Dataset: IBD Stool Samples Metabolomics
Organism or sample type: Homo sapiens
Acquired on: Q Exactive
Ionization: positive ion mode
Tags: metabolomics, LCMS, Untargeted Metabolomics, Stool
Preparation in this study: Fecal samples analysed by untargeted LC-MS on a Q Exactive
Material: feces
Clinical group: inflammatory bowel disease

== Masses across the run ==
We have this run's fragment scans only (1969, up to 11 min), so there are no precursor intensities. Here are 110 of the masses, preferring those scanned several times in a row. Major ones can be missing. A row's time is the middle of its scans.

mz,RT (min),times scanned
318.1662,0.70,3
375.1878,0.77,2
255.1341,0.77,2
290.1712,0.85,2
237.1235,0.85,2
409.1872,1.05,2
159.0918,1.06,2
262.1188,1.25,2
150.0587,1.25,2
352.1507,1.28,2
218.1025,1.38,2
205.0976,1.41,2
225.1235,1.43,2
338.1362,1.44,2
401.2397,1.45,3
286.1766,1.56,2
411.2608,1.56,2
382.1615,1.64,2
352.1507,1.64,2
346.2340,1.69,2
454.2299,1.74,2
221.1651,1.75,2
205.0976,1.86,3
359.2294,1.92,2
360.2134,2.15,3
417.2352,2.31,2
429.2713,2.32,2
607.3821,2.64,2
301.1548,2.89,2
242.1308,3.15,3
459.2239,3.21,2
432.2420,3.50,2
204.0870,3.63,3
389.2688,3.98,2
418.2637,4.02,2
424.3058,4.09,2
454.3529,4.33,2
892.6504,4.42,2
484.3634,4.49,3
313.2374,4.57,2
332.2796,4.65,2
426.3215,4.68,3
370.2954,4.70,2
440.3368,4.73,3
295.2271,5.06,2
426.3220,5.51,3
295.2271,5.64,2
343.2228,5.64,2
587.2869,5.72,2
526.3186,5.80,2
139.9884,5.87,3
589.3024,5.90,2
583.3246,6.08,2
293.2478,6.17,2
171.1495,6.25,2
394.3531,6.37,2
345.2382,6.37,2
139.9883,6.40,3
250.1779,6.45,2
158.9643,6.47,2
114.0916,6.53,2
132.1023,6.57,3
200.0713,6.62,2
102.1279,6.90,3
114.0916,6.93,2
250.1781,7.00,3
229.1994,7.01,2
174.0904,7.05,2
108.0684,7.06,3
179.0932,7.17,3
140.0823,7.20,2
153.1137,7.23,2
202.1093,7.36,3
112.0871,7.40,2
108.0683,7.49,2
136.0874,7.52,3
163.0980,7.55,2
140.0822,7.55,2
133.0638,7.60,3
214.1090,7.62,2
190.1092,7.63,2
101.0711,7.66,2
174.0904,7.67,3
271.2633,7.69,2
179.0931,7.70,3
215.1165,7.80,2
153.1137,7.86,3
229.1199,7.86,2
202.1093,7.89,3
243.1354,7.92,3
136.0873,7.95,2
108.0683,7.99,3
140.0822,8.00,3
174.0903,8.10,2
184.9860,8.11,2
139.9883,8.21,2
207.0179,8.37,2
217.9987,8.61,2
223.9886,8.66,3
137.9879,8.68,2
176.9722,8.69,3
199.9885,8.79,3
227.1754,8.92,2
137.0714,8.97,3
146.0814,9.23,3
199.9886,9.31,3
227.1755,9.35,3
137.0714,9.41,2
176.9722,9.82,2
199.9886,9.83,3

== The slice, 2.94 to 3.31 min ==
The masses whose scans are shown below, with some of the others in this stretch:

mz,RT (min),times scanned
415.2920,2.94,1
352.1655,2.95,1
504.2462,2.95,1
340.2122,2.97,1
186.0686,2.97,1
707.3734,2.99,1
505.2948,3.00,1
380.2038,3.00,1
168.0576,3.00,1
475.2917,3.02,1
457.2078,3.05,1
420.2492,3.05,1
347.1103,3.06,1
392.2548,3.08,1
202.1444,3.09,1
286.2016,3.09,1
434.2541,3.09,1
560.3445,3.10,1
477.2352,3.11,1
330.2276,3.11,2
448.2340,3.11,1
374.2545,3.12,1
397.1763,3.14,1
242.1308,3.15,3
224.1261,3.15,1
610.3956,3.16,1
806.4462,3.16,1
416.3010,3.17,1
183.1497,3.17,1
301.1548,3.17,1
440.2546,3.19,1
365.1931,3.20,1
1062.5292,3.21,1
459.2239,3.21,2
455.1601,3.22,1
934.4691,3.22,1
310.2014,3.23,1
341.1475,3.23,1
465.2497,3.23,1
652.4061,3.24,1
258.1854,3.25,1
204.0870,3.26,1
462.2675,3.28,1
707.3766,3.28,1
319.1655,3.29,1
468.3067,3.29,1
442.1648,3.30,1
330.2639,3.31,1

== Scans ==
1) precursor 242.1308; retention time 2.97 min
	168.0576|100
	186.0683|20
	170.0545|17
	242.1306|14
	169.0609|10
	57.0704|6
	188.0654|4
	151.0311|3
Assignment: [M+H]+ of C13H20ClNO: threo-Dihydrobupropion, CC(NC(C)(C)C)C(O)c1cccc(Cl)c1. (p = 0.96).
Annotated peaks: 242.1306 C13H21ClNO+ (precursor); 186.0683 C9H13ClNO+ from *NC(C)C(O)c1cccc(Cl)c1; 168.0576 C9H11ClN+ (loss of C4H10O); 57.0704 C4H9+ from *C(C)(C)C
Ranked candidates for C13H20ClNO [M+H]+: threo-Dihydrobupropion, CC(NC(C)(C)C)C(O)c1cccc(Cl)c1: 0.96; not listed: 0.04

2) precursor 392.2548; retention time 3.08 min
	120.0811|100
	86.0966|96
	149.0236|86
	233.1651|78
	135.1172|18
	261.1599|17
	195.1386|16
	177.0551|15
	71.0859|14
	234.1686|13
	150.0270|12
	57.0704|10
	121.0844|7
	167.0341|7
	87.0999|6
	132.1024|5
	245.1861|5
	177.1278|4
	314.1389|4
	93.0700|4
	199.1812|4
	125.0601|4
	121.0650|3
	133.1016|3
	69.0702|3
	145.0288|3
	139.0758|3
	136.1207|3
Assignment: C21H34N3O4+; most likely C21H33N3O4 as [M+H]+. No structure assigned. (p = 0.98). Likely class: Polypeptides.
Annotated peaks: 261.1599 C15H21N2O2+; 245.1861 C12H25N2O3+; 233.1651 C14H21N2O+; 195.1386 C12H19O2+; 177.1278 C12H17O+; 177.0551 C10H9O3+; 167.0341 C8H7O4+; 149.0236 C8H5O3+; 135.1172 C10H15+; 132.1024 C6H14NO2+; 120.0811 C8H10N+; 86.0966 C5H12N+; 71.0859 C5H11+; 57.0704 C4H9+
Ranked candidates for C21H33N3O4 [M+H]+: Phe-Leu-Ile, CCC(C)C(NC(=O)C(CC(C)C)NC(=O)C(N)Cc1ccccc1)C(=O)O: 0.04; Phe-Ile-Leu, CCC(C)C(NC(=O)C(N)Cc1ccccc1)C(=O)NC(CC(C)C)C(=O)O: 0.04; Ile-Phe-Ile, CCC(C)C(N)C(=O)NC(Cc1ccccc1)C(=O)NC(C(=O)O)C(C)CC: 0.04; Leu-Phe-Leu, CC(C)CC(N)C(=O)NC(Cc1ccccc1)C(=O)NC(CC(C)C)C(=O)O: 0.04; not listed: 0.84

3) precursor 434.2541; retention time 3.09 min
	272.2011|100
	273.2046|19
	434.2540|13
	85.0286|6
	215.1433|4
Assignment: Tentative composition C24H36NO6+. (p = 0.81).
Annotated peaks: 434.2540 C24H36NO6+ (precursor); 272.2011 C18H26NO+; 85.0286 C4H5O2+

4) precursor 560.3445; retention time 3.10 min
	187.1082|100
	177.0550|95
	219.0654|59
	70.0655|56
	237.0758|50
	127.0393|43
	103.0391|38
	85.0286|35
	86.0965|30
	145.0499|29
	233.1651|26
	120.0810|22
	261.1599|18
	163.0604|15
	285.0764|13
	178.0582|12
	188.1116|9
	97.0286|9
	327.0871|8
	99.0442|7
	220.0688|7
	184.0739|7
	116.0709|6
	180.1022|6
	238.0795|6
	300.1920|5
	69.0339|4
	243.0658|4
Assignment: Fragments with one fitting formula: 163.0604 C6H11O5+, 145.0499 C6H9O4+, 127.0393 C6H7O3+, 120.0810 C8H10N+, 116.0709 C5H10NO2+, 103.0391 C4H7O3+, 99.0442 C5H7O2+, 97.0286 C5H5O2+, 86.0965 C5H12N+, 85.0286 C4H5O2+, 70.0655 C4H8N+. Often a marker: 163.0604 (hexose oxonium), 120.0810 (phenylalanine immonium), 70.0655 (proline immonium); isomers are possible. No formula scored well. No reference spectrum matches.

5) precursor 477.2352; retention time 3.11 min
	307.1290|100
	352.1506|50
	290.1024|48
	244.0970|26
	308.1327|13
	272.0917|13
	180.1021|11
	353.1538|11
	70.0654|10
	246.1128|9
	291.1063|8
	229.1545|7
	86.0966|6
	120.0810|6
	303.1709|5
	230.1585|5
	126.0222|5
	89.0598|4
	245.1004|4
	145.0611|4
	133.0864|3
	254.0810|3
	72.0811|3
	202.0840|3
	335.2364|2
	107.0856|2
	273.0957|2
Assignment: Fragments with one fitting formula: 120.0810 C8H10N+, 86.0966 C5H12N+, 70.0654 C4H8N+. Formula candidates: C23H33N4O7+, score 0.08. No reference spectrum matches.

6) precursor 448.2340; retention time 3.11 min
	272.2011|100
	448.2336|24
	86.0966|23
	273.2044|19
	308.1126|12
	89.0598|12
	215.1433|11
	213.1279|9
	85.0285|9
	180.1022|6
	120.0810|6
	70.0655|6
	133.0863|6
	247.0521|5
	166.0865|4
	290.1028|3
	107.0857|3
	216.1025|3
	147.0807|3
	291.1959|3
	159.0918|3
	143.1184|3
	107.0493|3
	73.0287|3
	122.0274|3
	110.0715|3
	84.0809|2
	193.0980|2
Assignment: Tentative composition C24H34NO7+. (p = 0.54).
Annotated peaks: 448.2336 C24H34NO7+ (precursor); 308.1126 C15H18NO6+; 272.2011 C18H26NO+; 215.1433 C15H19O+; 213.1279 C15H17O+; 180.1022 C10H14NO2+; 166.0865 C9H12NO2+; 120.0810 C8H10N+; 86.0966 C5H12N+; 85.0285 C4H5O2+; 70.0655 C4H8N+

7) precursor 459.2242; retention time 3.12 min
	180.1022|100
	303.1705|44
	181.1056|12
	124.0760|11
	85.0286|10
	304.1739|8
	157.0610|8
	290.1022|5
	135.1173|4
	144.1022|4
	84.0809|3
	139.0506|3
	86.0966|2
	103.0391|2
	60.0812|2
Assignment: Formula candidates: C23H31N4O6+, score 0.55. Top candidate: [M+H]+ of C23H30N4O6. If C23H31N4O6+: fragments: 303.1705 C17H23N2O3+, 290.1022 C15H16NO5+, 180.1022 C10H14NO2+, 157.0610 C6H9N2O3+, 124.0760 C7H10NO+, 85.0286 C4H5O2+. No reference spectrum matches.

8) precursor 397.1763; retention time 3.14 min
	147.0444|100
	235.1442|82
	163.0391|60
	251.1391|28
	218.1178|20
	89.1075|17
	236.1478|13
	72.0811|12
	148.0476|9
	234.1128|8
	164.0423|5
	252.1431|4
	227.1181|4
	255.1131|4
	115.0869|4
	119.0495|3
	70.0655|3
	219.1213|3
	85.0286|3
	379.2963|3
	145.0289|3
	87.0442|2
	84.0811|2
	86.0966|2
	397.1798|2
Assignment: Likely O=C(C=Cc1ccc(O)cc1)NCCCCNC(=O)C=Cc1ccc(O)c(O)c1 (C22H24N2O5, [M+H]+). (p = 0.74). Likely class: Cinnamic acids and derivatives.
Annotated peaks: 397.1798 C22H25N2O5+ (precursor); 251.1391 C13H19N2O3+ from *NCCCCNC(=O)C=Cc1ccc(O)c(O)c1; 235.1442 C13H19N2O2+ from *NCCCCNC(=O)C=Cc1ccc(O)cc1; 234.1128 C13H16NO3+ from *CCCCNC(=O)C=Cc1ccc(O)c(O)c1; 227.1181 C14H15N2O+; 218.1178 C13H16NO2+ from *CCCCNC(=O)C=Cc1ccc(O)cc1; 163.0391 C9H7O3+ caffeoyl acylium; 147.0444 C9H7O2+ coumaroyl acylium; 89.1075 C4H13N2+; 72.0811 C4H10N+
Ranked candidates for C22H24N2O5 [M+H]+: O=C(C=Cc1ccc(O)cc1)NCCCCNC(=O)C=Cc1ccc(O)c(O)c1: 0.74; not listed: 0.26

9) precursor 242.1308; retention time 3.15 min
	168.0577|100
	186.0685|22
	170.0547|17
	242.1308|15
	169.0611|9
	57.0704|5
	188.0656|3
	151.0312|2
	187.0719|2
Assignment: [M+H]+ of C13H20ClNO: threo-Dihydrobupropion, CC(NC(C)(C)C)C(O)c1cccc(Cl)c1. (p = 0.96). Likely class: Benzene and substituted derivatives.
Annotated peaks: 242.1308 C13H21ClNO+ (precursor); 186.0685 C9H13ClNO+ from *NC(C)C(O)c1cccc(Cl)c1; 168.0577 C9H11ClN+ (loss of C4H10O); 57.0704 C4H9+ from *C(C)(C)C
Ranked candidates for C13H20ClNO [M+H]+: threo-Dihydrobupropion, CC(NC(C)(C)C)C(O)c1cccc(Cl)c1: 0.96; not listed: 0.04

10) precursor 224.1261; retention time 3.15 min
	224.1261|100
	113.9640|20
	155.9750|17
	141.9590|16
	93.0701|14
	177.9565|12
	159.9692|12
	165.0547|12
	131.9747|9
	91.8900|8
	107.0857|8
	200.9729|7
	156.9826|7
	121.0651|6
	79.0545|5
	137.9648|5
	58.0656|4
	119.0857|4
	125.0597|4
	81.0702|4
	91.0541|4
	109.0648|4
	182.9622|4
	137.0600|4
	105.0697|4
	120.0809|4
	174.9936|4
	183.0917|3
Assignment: Likely inorganic or metal-containing ion. This scan alone may not settle the call. (p = 0.78)

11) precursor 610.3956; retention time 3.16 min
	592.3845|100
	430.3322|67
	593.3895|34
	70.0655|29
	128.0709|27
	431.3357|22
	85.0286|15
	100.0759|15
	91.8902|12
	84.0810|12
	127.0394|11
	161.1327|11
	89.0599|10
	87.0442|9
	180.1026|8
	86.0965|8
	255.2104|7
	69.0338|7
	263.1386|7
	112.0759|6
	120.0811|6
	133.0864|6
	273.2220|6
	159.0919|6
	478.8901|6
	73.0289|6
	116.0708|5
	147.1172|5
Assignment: C33H56NO9+; most likely C33H55NO9 as [M+H]+. No structure assigned. (p = 0.86). Likely class: Steroids and steroid derivatives.
Annotated peaks: 592.3845 C33H54NO8+ (loss of H2O); 430.3322 C27H44NO3+; 273.2220 C19H29O+; 255.2104 C19H27+; 180.1026 C10H14NO2+; 161.1327 C12H17+; 147.1172 C11H15+; 128.0709 C6H10NO2+; 127.0394 C6H7O3+; 120.0811 C8H10N+; 116.0708 C5H10NO2+; 112.0759 C6H10NO+; 100.0759 C5H10NO+; 87.0442 C4H7O2+; 86.0965 C5H12N+; 85.0286 C4H5O2+; 84.0810 C5H10N+; 73.0289 C3H5O2+; 70.0655 C4H8N+; 69.0338 C4H5O+
Ranked candidates for C33H55NO9 [M+H]+: CC1C2C(CC3C4CCC5CC(O)CCC5(C)C4CCC32C)OC12NCC(CO)CC2OC1OC(CO)C(O)C(O)C1O (in silico): 0.07; CC(=C1NCC(COC2OC(CO)C(O)C(O)C2O)CC1O)C1C(O)CC2C3CCC4CC(O)CCC4(C)C3CCC21C: 0.05; CC1C2NCC(CO)CC2(O)OC2CC3C4CCC5CC(OC6OC(CO)C(O)C(O)C6O)CCC5(C)C4CCC3(C)C21 (in silico): 0.05; not listed: 0.83

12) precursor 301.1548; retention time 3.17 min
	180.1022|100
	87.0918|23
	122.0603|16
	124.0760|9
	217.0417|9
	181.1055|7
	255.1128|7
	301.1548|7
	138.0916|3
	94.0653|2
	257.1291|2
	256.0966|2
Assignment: The ion is C17H21N2O3+. (p = 0.98).
Annotated peaks: 301.1548 C17H21N2O3+ (precursor); 255.1128 C15H15N2O2+ (loss of C2H6O); 180.1022 C10H14NO2+; 124.0760 C7H10NO+; 122.0603 C7H8NO+; 87.0918 C4H11N2+

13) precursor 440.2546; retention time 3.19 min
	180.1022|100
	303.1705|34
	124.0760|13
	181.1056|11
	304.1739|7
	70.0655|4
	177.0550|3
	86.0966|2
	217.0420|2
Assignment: Tentative composition C25H34N3O4+. (p = 0.80).
Annotated peaks: 303.1705 C17H23N2O3+; 180.1022 C10H14NO2+; 124.0760 C7H10NO+

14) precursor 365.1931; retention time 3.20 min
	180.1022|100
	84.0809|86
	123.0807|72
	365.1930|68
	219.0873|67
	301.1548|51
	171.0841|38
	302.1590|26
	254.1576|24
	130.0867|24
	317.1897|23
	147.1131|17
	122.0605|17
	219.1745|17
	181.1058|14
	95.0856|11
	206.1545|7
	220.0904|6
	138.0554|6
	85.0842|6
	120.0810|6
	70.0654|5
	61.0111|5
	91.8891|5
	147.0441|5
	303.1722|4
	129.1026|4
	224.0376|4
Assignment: Precursor loses CH4S to 317.1897. Fragments with one fitting formula: 147.1131 C6H15N2O2+, 138.0554 C7H8NO2+, 130.0867 C6H12NO2+, 123.0807 C8H11O+, 122.0605 C7H8NO+, 120.0810 C8H10N+, 95.0856 C7H11+, 84.0809 C5H10N+, 70.0654 C4H8N+. Often a marker: 84.0809 (lysine or pipecolate immonium); isomers are possible. No formula scored well. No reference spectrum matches.

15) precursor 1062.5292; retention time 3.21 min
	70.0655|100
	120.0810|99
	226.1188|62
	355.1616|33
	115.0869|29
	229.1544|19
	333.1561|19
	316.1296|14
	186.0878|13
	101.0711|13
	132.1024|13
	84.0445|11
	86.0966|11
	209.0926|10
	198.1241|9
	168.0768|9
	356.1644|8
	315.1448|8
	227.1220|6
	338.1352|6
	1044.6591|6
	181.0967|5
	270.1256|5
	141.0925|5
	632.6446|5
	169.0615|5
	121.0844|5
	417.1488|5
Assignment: Fragments with one fitting formula: 168.0768 C7H10N3O2+, 132.1024 C6H14NO2+, 120.0810 C8H10N+, 115.0869 C5H11N2O+, 101.0711 C4H9N2O+, 86.0966 C5H12N+, 84.0445 C4H6NO+, 70.0655 C4H8N+. Often a marker: 120.0810 (phenylalanine immonium), 70.0655 (proline immonium); isomers are possible. No formula scored well. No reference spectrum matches.

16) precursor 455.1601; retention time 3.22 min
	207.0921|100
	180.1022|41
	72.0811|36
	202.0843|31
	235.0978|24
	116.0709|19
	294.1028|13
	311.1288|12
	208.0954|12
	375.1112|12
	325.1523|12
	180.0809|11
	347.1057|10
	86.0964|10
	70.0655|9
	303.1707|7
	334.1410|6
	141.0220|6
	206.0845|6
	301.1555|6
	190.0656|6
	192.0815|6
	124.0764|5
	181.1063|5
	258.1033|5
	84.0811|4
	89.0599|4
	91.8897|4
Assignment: Tentative composition C22H24ClN6O3+. (p = 0.59).
Annotated peaks: 375.1112 C17H18ClN5O3+•; 347.1057 C20H16ClN4+; 301.1555 C17H21N2O3+; 294.1028 C20H12N3+; 258.1033 C17H12N3+; 235.0978 C14H11N4+; 207.0921 C14H11N2+; 192.0815 C14H10N+; 190.0656 C14H8N+; 180.0809 C13H10N+; 141.0220 C6H6ClN2+; 124.0764 C7H10NO+; 116.0709 C5H10NO2+; 86.0964 C5H12N+; 84.0811 C5H10N+; 72.0811 C4H10N+; 70.0655 C4H8N+

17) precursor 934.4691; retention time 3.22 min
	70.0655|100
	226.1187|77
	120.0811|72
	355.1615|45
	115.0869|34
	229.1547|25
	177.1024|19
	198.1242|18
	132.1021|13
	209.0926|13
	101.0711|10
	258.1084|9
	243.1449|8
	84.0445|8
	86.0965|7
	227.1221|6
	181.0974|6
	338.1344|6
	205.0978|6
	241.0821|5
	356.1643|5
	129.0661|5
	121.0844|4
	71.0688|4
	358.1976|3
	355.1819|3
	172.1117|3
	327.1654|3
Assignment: Fragments with one fitting formula: 132.1021 C6H14NO2+, 120.0811 C8H10N+, 115.0869 C5H11N2O+, 101.0711 C4H9N2O+, 86.0965 C5H12N+, 84.0445 C4H6NO+, 70.0655 C4H8N+. Often a marker: 120.0811 (phenylalanine immonium), 70.0655 (proline immonium); isomers are possible. No formula scored well. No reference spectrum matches.

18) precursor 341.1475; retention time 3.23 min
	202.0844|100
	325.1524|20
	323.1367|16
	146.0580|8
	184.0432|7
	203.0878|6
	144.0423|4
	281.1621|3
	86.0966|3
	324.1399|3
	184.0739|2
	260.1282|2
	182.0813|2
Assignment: C17H22N2NaO4+; most likely C17H22N2O4 as [M+Na]+. No structure assigned. Another ion of the same compound would help confirm this. (p = 0.89).
Annotated peaks: 323.1367 C17H20N2NaO3+ (loss of H2O); 202.0844 C10H13NNaO2+; 146.0580 C7H9NNaO+; 144.0423 C7H7NNaO+

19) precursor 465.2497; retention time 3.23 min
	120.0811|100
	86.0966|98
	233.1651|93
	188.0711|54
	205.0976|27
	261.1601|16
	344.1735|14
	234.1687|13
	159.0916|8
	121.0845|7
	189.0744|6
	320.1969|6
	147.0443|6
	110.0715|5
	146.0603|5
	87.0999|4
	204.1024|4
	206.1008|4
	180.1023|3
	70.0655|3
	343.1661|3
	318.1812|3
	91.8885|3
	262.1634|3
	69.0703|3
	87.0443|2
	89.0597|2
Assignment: C26H33N4O4+; most likely C26H32N4O4 as [M+H]+. No structure assigned. (p = 0.98).
Annotated peaks: 344.1735 C19H24N2O4+•; 320.1969 C17H26N3O3+; 261.1601 C15H21N2O2+; 233.1651 C14H21N2O+; 205.0976 C11H13N2O2+; 204.1024 C12H14NO2+; 188.0711 C11H10NO2+; 159.0916 C10H11N2+; 147.0443 C9H7O2+; 146.0603 C9H8NO+; 120.0811 C8H10N+; 110.0715 C5H8N3+; 86.0966 C5H12N+

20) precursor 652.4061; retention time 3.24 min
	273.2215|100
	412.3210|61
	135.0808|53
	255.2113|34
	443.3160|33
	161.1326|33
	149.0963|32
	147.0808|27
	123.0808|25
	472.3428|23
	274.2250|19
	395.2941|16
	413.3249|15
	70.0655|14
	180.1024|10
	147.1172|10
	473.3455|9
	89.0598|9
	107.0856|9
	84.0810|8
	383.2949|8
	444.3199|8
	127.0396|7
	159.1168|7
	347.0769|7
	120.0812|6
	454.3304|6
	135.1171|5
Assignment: Precursor loses C6H12O6 to 472.3428. Fragments with one fitting formula: 161.1326 C12H17+, 159.1168 C12H15+, 149.0963 C10H13O+, 147.1172 C11H15+, 135.1171 C10H15+, 135.0808 C9H11O+, 127.0396 C6H7O3+, 123.0808 C8H11O+, 120.0812 C8H10N+, 107.0856 C8H11+, 89.0598 C4H9O2+, 84.0810 C5H10N+, 70.0655 C4H8N+. No formula scored well. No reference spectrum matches.

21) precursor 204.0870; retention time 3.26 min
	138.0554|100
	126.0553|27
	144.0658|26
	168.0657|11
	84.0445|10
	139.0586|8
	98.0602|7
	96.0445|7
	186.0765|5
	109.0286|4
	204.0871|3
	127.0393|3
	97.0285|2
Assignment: [M+H-H2O]+ of N-acetylglucosamine (C8H15NO6); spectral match. CC(O)=NC1C(O)OC(CO)C(O)C1O The isomer N-Acetyl-D-Mannosamine (CC(O)=NC(C=O)C(O)C(O)C(O)CO) fits about as well. Compound class: Organic oxygen compounds / Organooxygen compounds.
Annotated peaks: 204.0871 C8H14NO5+ (precursor); 186.0765 C8H12NO4+ (loss of H2O); 168.0657 C8H10NO3+ (loss of 2 H2O); 144.0658 C6H10NO3+ (loss of C2H4O2); 138.0554 C7H8NO2+; 127.0393 C6H7O3+ (loss of C2H7NO2); 126.0553 C6H8NO2+ (loss of C2H6O3); 109.0286 C6H5O2+; 98.0602 C5H8NO+; 97.0285 C5H5O2+; 96.0445 C5H6NO+; 84.0445 C4H6NO+

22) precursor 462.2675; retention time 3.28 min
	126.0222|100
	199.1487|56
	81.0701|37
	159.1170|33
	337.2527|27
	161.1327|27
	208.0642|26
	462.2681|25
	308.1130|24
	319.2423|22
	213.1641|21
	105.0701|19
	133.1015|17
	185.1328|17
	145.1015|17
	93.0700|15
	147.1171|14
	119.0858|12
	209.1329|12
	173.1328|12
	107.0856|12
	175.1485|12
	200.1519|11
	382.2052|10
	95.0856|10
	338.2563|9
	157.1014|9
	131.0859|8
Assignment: Tentative composition C26H40NO4S+. (p = 0.64).
Annotated peaks: 462.2681 C26H40NO4S+ (precursor); 382.2052 C20H32NO4S+ (loss of C6H8); 337.2527 C24H33O+; 319.2423 C24H31+; 213.1641 C16H21+; 209.1329 C16H17+; 208.0642 C7H14NO4S+; 199.1487 C15H19+; 185.1328 C14H17+; 175.1485 C13H19+; 173.1328 C13H17+; 161.1327 C12H17+; 159.1170 C12H15+; 157.1014 C12H13+; 147.1171 C11H15+; 145.1015 C11H13+; 133.1015 C10H13+; 131.0859 C10H11+; 126.0222 C2H8NO3S+; 119.0858 C9H11+; 107.0856 C8H11+; 105.0701 C8H9+; 95.0856 C7H11+; 93.0700 C7H9+; 81.0701 C6H9+

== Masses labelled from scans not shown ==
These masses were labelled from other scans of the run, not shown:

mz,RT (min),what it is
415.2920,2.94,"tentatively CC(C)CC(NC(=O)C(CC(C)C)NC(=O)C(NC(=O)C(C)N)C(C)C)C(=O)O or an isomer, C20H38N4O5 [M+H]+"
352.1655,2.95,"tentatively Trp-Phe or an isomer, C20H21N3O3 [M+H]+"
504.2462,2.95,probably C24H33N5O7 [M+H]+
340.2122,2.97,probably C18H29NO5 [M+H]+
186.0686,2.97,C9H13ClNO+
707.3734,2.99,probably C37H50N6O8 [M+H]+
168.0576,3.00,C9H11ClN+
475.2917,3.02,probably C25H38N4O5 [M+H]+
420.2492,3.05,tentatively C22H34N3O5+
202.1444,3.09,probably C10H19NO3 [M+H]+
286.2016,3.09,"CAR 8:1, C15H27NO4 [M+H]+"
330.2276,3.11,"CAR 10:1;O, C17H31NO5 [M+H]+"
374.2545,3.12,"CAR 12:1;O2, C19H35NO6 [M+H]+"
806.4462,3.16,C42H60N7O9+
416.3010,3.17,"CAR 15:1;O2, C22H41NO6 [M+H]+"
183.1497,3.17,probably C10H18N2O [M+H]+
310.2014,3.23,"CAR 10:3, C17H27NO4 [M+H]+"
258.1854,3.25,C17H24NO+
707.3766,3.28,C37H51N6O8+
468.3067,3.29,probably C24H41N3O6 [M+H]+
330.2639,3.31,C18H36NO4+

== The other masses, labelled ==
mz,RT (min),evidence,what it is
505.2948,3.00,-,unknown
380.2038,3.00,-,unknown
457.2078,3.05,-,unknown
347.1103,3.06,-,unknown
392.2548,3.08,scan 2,probably C21H33N3O4 [M+H]+
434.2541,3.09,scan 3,tentatively C24H36NO6+
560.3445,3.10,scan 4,unknown
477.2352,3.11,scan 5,unknown
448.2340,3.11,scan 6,tentatively C24H34NO7+
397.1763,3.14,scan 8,"likely O=C(C=Cc1ccc(O)cc1)NCCCCNC(=O)C=Cc1ccc(O)c(O)c1, C22H24N2O5 [M+H]+"
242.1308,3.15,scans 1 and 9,"threo-Dihydrobupropion, C13H20ClNO [M+H]+"
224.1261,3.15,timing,probably [M+Na]+ of the molecule that gives 202.1444 (C10H19NO3)
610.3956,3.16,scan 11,probably C33H55NO9 [M+H]+
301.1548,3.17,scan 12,C17H21N2O3+
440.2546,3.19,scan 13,tentatively C25H34N3O4+
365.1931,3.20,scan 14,unknown
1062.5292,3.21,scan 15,unknown
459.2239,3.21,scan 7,unknown
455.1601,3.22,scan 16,tentatively C22H24ClN6O3+
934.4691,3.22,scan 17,unknown
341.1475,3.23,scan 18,probably C17H22N2O4 [M+Na]+
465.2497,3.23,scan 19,probably C26H32N4O4 [M+H]+
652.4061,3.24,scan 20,unknown
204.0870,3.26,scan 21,"putatively N-acetylglucosamine or an isomer, C8H15NO6 [M+H-H2O]+"
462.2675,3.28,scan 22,tentatively C26H40NO4S+
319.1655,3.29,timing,probably [M+H]+ of the molecule that gives 341.1475 (C17H22N2O4)
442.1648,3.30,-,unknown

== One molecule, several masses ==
- At 3.09 min, 2 masses probably come from one molecule, C10H19NO3: 202.1444 [M+H]+ and 224.1261 [M+Na]+.
- At 3.23 min, 2 masses probably come from one molecule, C17H22N2O4: 341.1475 [M+Na]+ and 319.1655 [M+H]+.